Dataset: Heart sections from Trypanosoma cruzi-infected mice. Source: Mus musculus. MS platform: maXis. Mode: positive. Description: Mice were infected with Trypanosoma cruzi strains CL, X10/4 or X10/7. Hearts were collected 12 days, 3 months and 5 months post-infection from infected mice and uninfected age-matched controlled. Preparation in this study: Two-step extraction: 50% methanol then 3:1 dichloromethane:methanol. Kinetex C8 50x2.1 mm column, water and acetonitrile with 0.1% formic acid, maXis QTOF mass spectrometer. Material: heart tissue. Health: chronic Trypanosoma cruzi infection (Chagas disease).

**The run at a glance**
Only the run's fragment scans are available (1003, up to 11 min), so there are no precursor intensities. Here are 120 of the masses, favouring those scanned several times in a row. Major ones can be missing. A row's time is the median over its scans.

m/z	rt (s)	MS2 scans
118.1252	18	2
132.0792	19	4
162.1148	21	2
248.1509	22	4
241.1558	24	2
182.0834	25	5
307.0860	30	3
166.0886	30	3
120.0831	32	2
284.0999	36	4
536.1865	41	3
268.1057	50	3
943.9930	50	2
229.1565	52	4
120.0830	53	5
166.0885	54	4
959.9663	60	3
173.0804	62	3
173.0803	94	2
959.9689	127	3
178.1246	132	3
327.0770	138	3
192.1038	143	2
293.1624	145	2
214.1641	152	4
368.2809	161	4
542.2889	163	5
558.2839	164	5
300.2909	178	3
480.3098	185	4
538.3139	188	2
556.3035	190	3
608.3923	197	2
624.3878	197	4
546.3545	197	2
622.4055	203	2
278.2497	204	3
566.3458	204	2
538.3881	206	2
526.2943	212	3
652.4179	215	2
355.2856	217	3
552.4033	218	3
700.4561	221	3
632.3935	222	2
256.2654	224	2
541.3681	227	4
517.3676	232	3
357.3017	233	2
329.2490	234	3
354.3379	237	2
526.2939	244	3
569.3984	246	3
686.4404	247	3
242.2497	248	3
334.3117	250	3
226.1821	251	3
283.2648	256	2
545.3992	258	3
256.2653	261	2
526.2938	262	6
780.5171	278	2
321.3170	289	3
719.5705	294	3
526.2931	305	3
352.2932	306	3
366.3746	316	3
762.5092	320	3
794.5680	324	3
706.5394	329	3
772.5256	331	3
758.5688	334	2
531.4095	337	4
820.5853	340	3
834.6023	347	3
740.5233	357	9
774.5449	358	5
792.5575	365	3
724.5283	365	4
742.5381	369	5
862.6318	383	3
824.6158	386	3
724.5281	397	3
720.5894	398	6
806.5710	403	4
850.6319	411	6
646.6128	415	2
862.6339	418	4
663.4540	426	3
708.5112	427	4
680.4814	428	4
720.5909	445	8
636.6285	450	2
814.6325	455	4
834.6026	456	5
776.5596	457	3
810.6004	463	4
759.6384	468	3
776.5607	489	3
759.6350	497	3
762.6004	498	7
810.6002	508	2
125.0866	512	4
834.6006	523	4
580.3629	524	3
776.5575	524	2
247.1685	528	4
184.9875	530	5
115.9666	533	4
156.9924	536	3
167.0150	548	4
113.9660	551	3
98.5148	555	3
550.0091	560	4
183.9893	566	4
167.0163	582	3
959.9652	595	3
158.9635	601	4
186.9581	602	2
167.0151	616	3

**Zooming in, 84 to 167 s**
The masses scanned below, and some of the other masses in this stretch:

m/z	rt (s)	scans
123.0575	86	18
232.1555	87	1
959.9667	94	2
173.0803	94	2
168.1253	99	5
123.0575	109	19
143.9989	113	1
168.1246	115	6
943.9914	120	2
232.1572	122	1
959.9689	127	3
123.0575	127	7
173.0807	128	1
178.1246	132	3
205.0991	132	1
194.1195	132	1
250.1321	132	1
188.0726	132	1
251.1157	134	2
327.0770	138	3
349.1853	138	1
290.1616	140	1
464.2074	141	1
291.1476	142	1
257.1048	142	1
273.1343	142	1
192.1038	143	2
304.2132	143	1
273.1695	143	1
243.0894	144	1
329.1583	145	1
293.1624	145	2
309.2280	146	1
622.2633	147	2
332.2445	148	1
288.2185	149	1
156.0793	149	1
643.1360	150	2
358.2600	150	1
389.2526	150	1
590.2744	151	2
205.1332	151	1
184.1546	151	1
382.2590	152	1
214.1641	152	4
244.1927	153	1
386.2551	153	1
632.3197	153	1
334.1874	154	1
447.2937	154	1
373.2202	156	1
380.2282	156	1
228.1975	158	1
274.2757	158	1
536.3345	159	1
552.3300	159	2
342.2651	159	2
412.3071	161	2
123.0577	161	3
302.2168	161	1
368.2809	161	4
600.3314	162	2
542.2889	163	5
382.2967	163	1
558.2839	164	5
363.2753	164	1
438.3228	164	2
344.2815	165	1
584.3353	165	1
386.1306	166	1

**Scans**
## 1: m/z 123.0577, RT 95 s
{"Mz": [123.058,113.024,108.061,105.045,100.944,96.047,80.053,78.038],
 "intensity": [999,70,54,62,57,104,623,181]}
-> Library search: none. Formula: undetermined. Losses from the precursor: HCN to 96.047.

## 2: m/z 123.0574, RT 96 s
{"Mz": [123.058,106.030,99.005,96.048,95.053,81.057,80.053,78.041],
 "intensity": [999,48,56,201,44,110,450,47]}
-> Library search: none. Formula: undetermined. Losses from the precursor: NH3 to 106.030, HCN to 96.048, HNCO to 80.053.

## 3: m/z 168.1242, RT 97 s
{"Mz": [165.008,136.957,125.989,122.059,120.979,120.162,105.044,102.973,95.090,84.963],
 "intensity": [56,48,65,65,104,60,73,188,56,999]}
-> Likely inorganic or metal-containing ion.

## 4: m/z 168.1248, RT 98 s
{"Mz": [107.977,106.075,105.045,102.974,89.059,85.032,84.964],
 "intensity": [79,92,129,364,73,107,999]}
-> Best ion formula, uncertain: C6H18NO4+. A better scan would help confirm this. Much of the strong signal is not assigned to this ion.

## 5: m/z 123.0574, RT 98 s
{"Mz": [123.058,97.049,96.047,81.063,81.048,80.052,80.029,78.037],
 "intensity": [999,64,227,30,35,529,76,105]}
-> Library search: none. Formula: undetermined. Losses from the precursor: HCN to 96.047, HNCO to 80.052, CH3NO to 78.037.

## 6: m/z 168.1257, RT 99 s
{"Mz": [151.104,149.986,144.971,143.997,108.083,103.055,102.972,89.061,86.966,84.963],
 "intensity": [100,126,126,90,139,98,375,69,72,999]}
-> Likely inorganic or metal-containing ion.

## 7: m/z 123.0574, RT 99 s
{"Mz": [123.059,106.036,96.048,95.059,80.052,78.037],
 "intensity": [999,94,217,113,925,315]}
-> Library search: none. Formula: undetermined. Losses from the precursor: HCN to 96.048, HNCO to 80.052, CH3NO to 78.037.

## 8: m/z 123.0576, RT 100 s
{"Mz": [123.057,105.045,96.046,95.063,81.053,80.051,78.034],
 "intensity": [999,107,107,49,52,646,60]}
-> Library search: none. Formula: undetermined. Losses from the precursor: HCN to 96.046, HNCO to 80.051. Low-mass fragments fit 96.046 C5H6NO+, 78.034 C5H4N+.

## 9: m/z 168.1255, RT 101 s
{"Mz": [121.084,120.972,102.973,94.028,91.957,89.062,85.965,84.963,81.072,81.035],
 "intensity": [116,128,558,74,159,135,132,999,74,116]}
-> Likely inorganic or metal-containing ion. A better scan would help confirm this.

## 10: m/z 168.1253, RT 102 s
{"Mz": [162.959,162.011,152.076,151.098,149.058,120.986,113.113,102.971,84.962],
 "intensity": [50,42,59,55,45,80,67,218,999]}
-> Likely inorganic or metal-containing ion.

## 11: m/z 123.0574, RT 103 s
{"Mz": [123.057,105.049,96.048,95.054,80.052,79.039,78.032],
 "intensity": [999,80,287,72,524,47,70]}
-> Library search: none. Formula: undetermined. Losses from the precursor: HCN to 96.048, HNCO to 80.052.

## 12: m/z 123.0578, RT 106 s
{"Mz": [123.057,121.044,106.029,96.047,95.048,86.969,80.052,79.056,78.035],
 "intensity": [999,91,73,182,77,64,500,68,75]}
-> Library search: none. Formula: undetermined. Losses from the precursor: HCN to 96.047, HNCO to 80.052. Low-mass fragments fit 78.035 C5H4N+.

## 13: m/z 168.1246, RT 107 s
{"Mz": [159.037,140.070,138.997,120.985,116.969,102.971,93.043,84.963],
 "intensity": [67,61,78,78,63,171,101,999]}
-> Likely inorganic or metal-containing ion.

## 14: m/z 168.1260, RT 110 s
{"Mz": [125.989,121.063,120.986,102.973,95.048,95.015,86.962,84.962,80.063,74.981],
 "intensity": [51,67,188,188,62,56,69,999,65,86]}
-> Likely inorganic or metal-containing ion.

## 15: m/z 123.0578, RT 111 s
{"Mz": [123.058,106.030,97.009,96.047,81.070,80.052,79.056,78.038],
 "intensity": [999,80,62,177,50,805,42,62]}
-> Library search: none. Formula: undetermined. Losses from the precursor: HCN to 96.047, HNCO to 80.052. Low-mass fragments fit 79.056 C6H7+.

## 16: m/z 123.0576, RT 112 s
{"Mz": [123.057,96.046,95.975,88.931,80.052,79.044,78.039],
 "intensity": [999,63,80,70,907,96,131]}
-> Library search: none. Formula: undetermined. Losses from the precursor: HNCO to 80.052. Low-mass fragments fit 96.046 C5H6NO+.

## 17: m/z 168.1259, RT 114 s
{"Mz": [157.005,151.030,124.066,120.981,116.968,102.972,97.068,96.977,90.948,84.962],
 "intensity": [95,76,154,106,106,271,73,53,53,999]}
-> Likely inorganic or metal-containing ion.

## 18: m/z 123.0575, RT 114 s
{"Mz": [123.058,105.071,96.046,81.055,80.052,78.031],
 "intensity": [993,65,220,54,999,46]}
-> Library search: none. Formula: undetermined. Losses from the precursor: HCN to 96.046, HNCO to 80.052. Low-mass fragments fit 96.046 C5H6NO+.

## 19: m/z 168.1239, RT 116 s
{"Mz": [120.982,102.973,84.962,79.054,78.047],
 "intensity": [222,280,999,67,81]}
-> The ion is C6H18NO4+. A better scan would help confirm this. Much of the strong signal is not assigned to this ion.

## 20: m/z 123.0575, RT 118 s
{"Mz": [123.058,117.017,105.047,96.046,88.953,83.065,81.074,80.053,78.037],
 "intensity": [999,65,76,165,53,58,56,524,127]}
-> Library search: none. Formula: undetermined. Losses from the precursor: H2O to 105.047, HCN to 96.046, HNCO to 80.053, CH3NO to 78.037.

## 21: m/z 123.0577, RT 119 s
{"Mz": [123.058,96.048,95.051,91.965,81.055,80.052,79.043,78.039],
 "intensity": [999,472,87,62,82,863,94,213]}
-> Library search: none. Formula: undetermined. Losses from the precursor: HCN to 96.048, HNCO to 80.052. Low-mass fragments fit 95.051 C6H7O+.

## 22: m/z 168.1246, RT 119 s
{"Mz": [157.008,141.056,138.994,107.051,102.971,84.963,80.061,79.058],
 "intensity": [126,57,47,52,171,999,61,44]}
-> C6H18NO4+; most likely C6H14O4 as [M+NH4]+. No structure assigned. Much of the strong signal is not assigned to this ion.

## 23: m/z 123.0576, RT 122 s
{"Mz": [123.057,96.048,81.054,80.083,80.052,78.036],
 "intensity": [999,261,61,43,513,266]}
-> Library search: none. Formula: undetermined. Losses from the precursor: HNCO to 80.052, CH3NO to 78.036.

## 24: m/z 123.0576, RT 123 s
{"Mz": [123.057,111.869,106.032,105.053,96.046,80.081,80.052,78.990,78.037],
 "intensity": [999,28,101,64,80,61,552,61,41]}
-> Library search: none. Formula: undetermined. Losses from the precursor: NH3 to 106.032, HCN to 96.046, HNCO to 80.052. Low-mass fragments fit 96.046 C5H6NO+.

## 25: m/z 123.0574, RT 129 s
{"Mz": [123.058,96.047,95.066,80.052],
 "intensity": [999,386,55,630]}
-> Best ion formula, uncertain: C3H11N2OS+. Possibly formed in the source.

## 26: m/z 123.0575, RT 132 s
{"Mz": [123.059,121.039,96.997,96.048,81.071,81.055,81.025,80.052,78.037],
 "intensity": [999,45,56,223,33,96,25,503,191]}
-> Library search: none. Formula: undetermined. Losses from the precursor: HCN to 96.048, HNCO to 80.052, CH3NO to 78.037.

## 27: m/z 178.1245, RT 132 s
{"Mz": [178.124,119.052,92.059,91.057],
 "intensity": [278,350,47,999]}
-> Best ion formula, uncertain: C11H16NO+. A better scan would help confirm this. Much of the strong signal is not assigned to this ion.

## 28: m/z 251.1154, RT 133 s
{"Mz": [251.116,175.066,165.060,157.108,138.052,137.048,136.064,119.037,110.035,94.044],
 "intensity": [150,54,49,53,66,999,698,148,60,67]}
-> Best ion formula, uncertain: C11H15N4O3+.
Structure candidates for C11H14N4O3 [M+H]+, most likely first:
  Aristeromycin M, CC1CC(n2cnc3c(=O)[nH]cnc32)C(O)C1O 9%
  O=c1[nH]cnc2c1ncn2CC1CCC(CO)O1 7%
  something else 84%
Assigned peaks:
  m/z 110.035 C4H4N3O+ (C7H11NO2 lost)
  m/z 251.116 C11H15N4O3+ precursor

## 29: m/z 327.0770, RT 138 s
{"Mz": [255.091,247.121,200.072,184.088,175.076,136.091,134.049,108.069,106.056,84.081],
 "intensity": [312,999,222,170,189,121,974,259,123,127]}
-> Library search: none. Candidate ion formulas, none certain: C12H15N4O5S+, score 0.09. Losses from the precursor: SO3 to 247.121. Low-mass fragments fit 84.081 C5H10N+.

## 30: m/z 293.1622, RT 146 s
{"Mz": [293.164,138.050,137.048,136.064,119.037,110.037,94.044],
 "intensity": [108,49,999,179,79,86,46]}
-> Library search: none. Candidate ion formulas, none certain: C11H25N4O3S+, score 0.14; C14H21N4O3+, score 0.09.

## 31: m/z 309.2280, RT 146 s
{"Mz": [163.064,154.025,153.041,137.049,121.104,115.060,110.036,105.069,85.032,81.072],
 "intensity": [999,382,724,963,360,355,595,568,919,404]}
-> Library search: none. Formula: undetermined.

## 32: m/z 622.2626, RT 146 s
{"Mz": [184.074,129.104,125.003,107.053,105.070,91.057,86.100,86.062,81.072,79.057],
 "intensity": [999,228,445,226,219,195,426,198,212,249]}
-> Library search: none. Formula: undetermined. Low-mass fragments fit 129.104 C6H13N2O+, 105.070 C8H9+.

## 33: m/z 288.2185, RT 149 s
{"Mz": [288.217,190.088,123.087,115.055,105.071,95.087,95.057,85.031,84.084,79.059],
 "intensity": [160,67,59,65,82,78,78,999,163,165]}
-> Best ion formula, uncertain: C15H30NO4+. Much of the strong signal is not assigned to this ion.

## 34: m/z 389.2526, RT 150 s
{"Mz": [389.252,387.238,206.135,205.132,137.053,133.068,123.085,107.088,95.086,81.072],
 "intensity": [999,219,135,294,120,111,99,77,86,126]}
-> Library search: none. Formula: undetermined. Low-mass fragments fit 95.086 C7H11+.

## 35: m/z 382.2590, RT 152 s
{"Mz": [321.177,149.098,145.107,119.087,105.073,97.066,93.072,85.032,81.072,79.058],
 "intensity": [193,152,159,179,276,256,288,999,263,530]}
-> Best ion formula, uncertain: C21H36NO5+. Much of the strong signal is not assigned to this ion.

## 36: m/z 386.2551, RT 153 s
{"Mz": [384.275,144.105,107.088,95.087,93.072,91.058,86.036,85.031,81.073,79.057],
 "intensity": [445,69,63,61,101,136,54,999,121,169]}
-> Best ion formula, uncertain: C20H36NO6+. A better scan would help confirm this. Much of the strong signal is not assigned to this ion.

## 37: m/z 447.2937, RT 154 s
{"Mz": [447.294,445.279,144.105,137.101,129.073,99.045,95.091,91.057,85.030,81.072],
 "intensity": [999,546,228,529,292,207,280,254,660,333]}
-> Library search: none. Formula: undetermined. Low-mass fragments fit 85.030 C4H5O2+, 81.072 C6H9+.

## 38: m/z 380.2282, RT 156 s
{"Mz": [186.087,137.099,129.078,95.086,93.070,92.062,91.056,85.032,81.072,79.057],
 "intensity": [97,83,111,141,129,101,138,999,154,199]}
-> Best ion formula, uncertain: C17H34NO8+. A better scan would help confirm this. Much of the strong signal is not assigned to this ion.

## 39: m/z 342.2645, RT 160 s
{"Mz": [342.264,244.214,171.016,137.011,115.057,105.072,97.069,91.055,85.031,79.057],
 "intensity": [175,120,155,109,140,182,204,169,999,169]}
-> Best ion formula, uncertain: C19H36NO4+. Much of the strong signal is not assigned to this ion.

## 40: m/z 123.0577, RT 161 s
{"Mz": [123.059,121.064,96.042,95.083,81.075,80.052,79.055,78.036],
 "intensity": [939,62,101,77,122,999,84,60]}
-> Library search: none. Formula: undetermined. Losses from the precursor: HNCO to 80.052. Low-mass fragments fit 79.055 C6H7+.

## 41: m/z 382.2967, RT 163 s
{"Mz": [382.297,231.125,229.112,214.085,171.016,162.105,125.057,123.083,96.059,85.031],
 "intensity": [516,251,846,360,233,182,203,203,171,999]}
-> Best ion formula, uncertain: C22H40NO4+. A better scan would help confirm this. Much of the strong signal is not assigned to this ion.

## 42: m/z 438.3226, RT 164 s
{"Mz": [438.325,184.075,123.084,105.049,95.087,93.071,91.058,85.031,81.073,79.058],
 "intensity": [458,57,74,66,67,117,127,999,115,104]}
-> Best ion formula, uncertain: C25H44NO5+. Much of the strong signal is not assigned to this ion.

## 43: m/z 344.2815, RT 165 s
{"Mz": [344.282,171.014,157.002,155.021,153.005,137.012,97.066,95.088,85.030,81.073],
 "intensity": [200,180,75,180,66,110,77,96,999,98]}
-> Best ion formula, uncertain: C19H38NO4+. Much of the strong signal is not assigned to this ion.

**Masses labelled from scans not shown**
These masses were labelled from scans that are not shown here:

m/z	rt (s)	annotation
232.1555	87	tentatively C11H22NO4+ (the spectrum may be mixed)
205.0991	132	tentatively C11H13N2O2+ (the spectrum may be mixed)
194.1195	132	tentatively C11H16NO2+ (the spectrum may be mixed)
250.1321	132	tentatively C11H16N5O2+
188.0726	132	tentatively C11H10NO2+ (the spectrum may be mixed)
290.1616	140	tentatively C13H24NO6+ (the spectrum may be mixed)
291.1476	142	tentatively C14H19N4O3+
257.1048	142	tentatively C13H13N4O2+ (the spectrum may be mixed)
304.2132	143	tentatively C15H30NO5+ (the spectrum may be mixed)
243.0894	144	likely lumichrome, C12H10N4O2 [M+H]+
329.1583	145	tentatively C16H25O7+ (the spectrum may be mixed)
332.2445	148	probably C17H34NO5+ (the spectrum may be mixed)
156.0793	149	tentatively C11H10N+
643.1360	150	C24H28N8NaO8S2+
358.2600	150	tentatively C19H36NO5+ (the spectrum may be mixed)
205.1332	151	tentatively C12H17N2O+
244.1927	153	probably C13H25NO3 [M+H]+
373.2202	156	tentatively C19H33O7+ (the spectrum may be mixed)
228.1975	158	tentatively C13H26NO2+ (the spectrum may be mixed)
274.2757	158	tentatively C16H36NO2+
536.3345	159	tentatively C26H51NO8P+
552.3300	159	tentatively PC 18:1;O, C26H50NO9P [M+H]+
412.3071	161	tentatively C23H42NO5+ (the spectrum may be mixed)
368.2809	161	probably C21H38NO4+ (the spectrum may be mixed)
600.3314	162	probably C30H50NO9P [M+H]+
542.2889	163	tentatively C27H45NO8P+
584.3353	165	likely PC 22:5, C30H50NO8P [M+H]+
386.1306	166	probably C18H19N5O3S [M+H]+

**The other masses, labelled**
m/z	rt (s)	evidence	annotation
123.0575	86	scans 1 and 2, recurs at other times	unknown (perhaps background, or a peak's tail)
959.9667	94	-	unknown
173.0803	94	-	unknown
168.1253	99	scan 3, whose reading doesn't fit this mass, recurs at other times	unknown (perhaps background, or a peak's tail)
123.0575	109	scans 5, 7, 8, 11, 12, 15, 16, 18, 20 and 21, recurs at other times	unknown (perhaps background, or a peak's tail)
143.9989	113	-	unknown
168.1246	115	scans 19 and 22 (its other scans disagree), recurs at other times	probably C6H14O4 [M+NH4]+ (the spectrum may be mixed) (perhaps background, or a peak's tail)
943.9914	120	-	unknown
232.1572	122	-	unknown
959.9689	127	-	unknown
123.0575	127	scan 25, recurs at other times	tentatively C3H11N2OS+ (perhaps background, or a peak's tail)
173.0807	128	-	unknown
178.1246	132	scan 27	tentatively C11H16NO+ (the spectrum may be mixed)
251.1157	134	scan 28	tentatively C11H15N4O3+
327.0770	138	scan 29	unknown
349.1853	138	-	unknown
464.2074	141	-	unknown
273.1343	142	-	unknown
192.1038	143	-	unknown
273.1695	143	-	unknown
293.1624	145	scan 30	unknown
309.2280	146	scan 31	unknown
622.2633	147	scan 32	unknown
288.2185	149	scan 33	tentatively C15H30NO4+ (the spectrum may be mixed)
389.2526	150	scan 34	unknown
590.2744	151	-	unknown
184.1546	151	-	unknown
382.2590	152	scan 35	tentatively C21H36NO5+ (the spectrum may be mixed)
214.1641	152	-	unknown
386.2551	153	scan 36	tentatively C20H36NO6+ (the spectrum may be mixed)
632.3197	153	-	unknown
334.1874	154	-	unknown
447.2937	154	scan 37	unknown
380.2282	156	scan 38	tentatively C17H34NO8+ (the spectrum may be mixed)
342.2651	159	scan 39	tentatively C19H36NO4+ (the spectrum may be mixed)
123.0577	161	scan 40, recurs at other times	unknown (perhaps background, or a peak's tail)
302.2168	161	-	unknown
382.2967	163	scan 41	tentatively C22H40NO4+ (the spectrum may be mixed)
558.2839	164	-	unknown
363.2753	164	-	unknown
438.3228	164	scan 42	tentatively C25H44NO5+ (the spectrum may be mixed)
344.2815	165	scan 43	tentatively C19H38NO4+ (the spectrum may be mixed)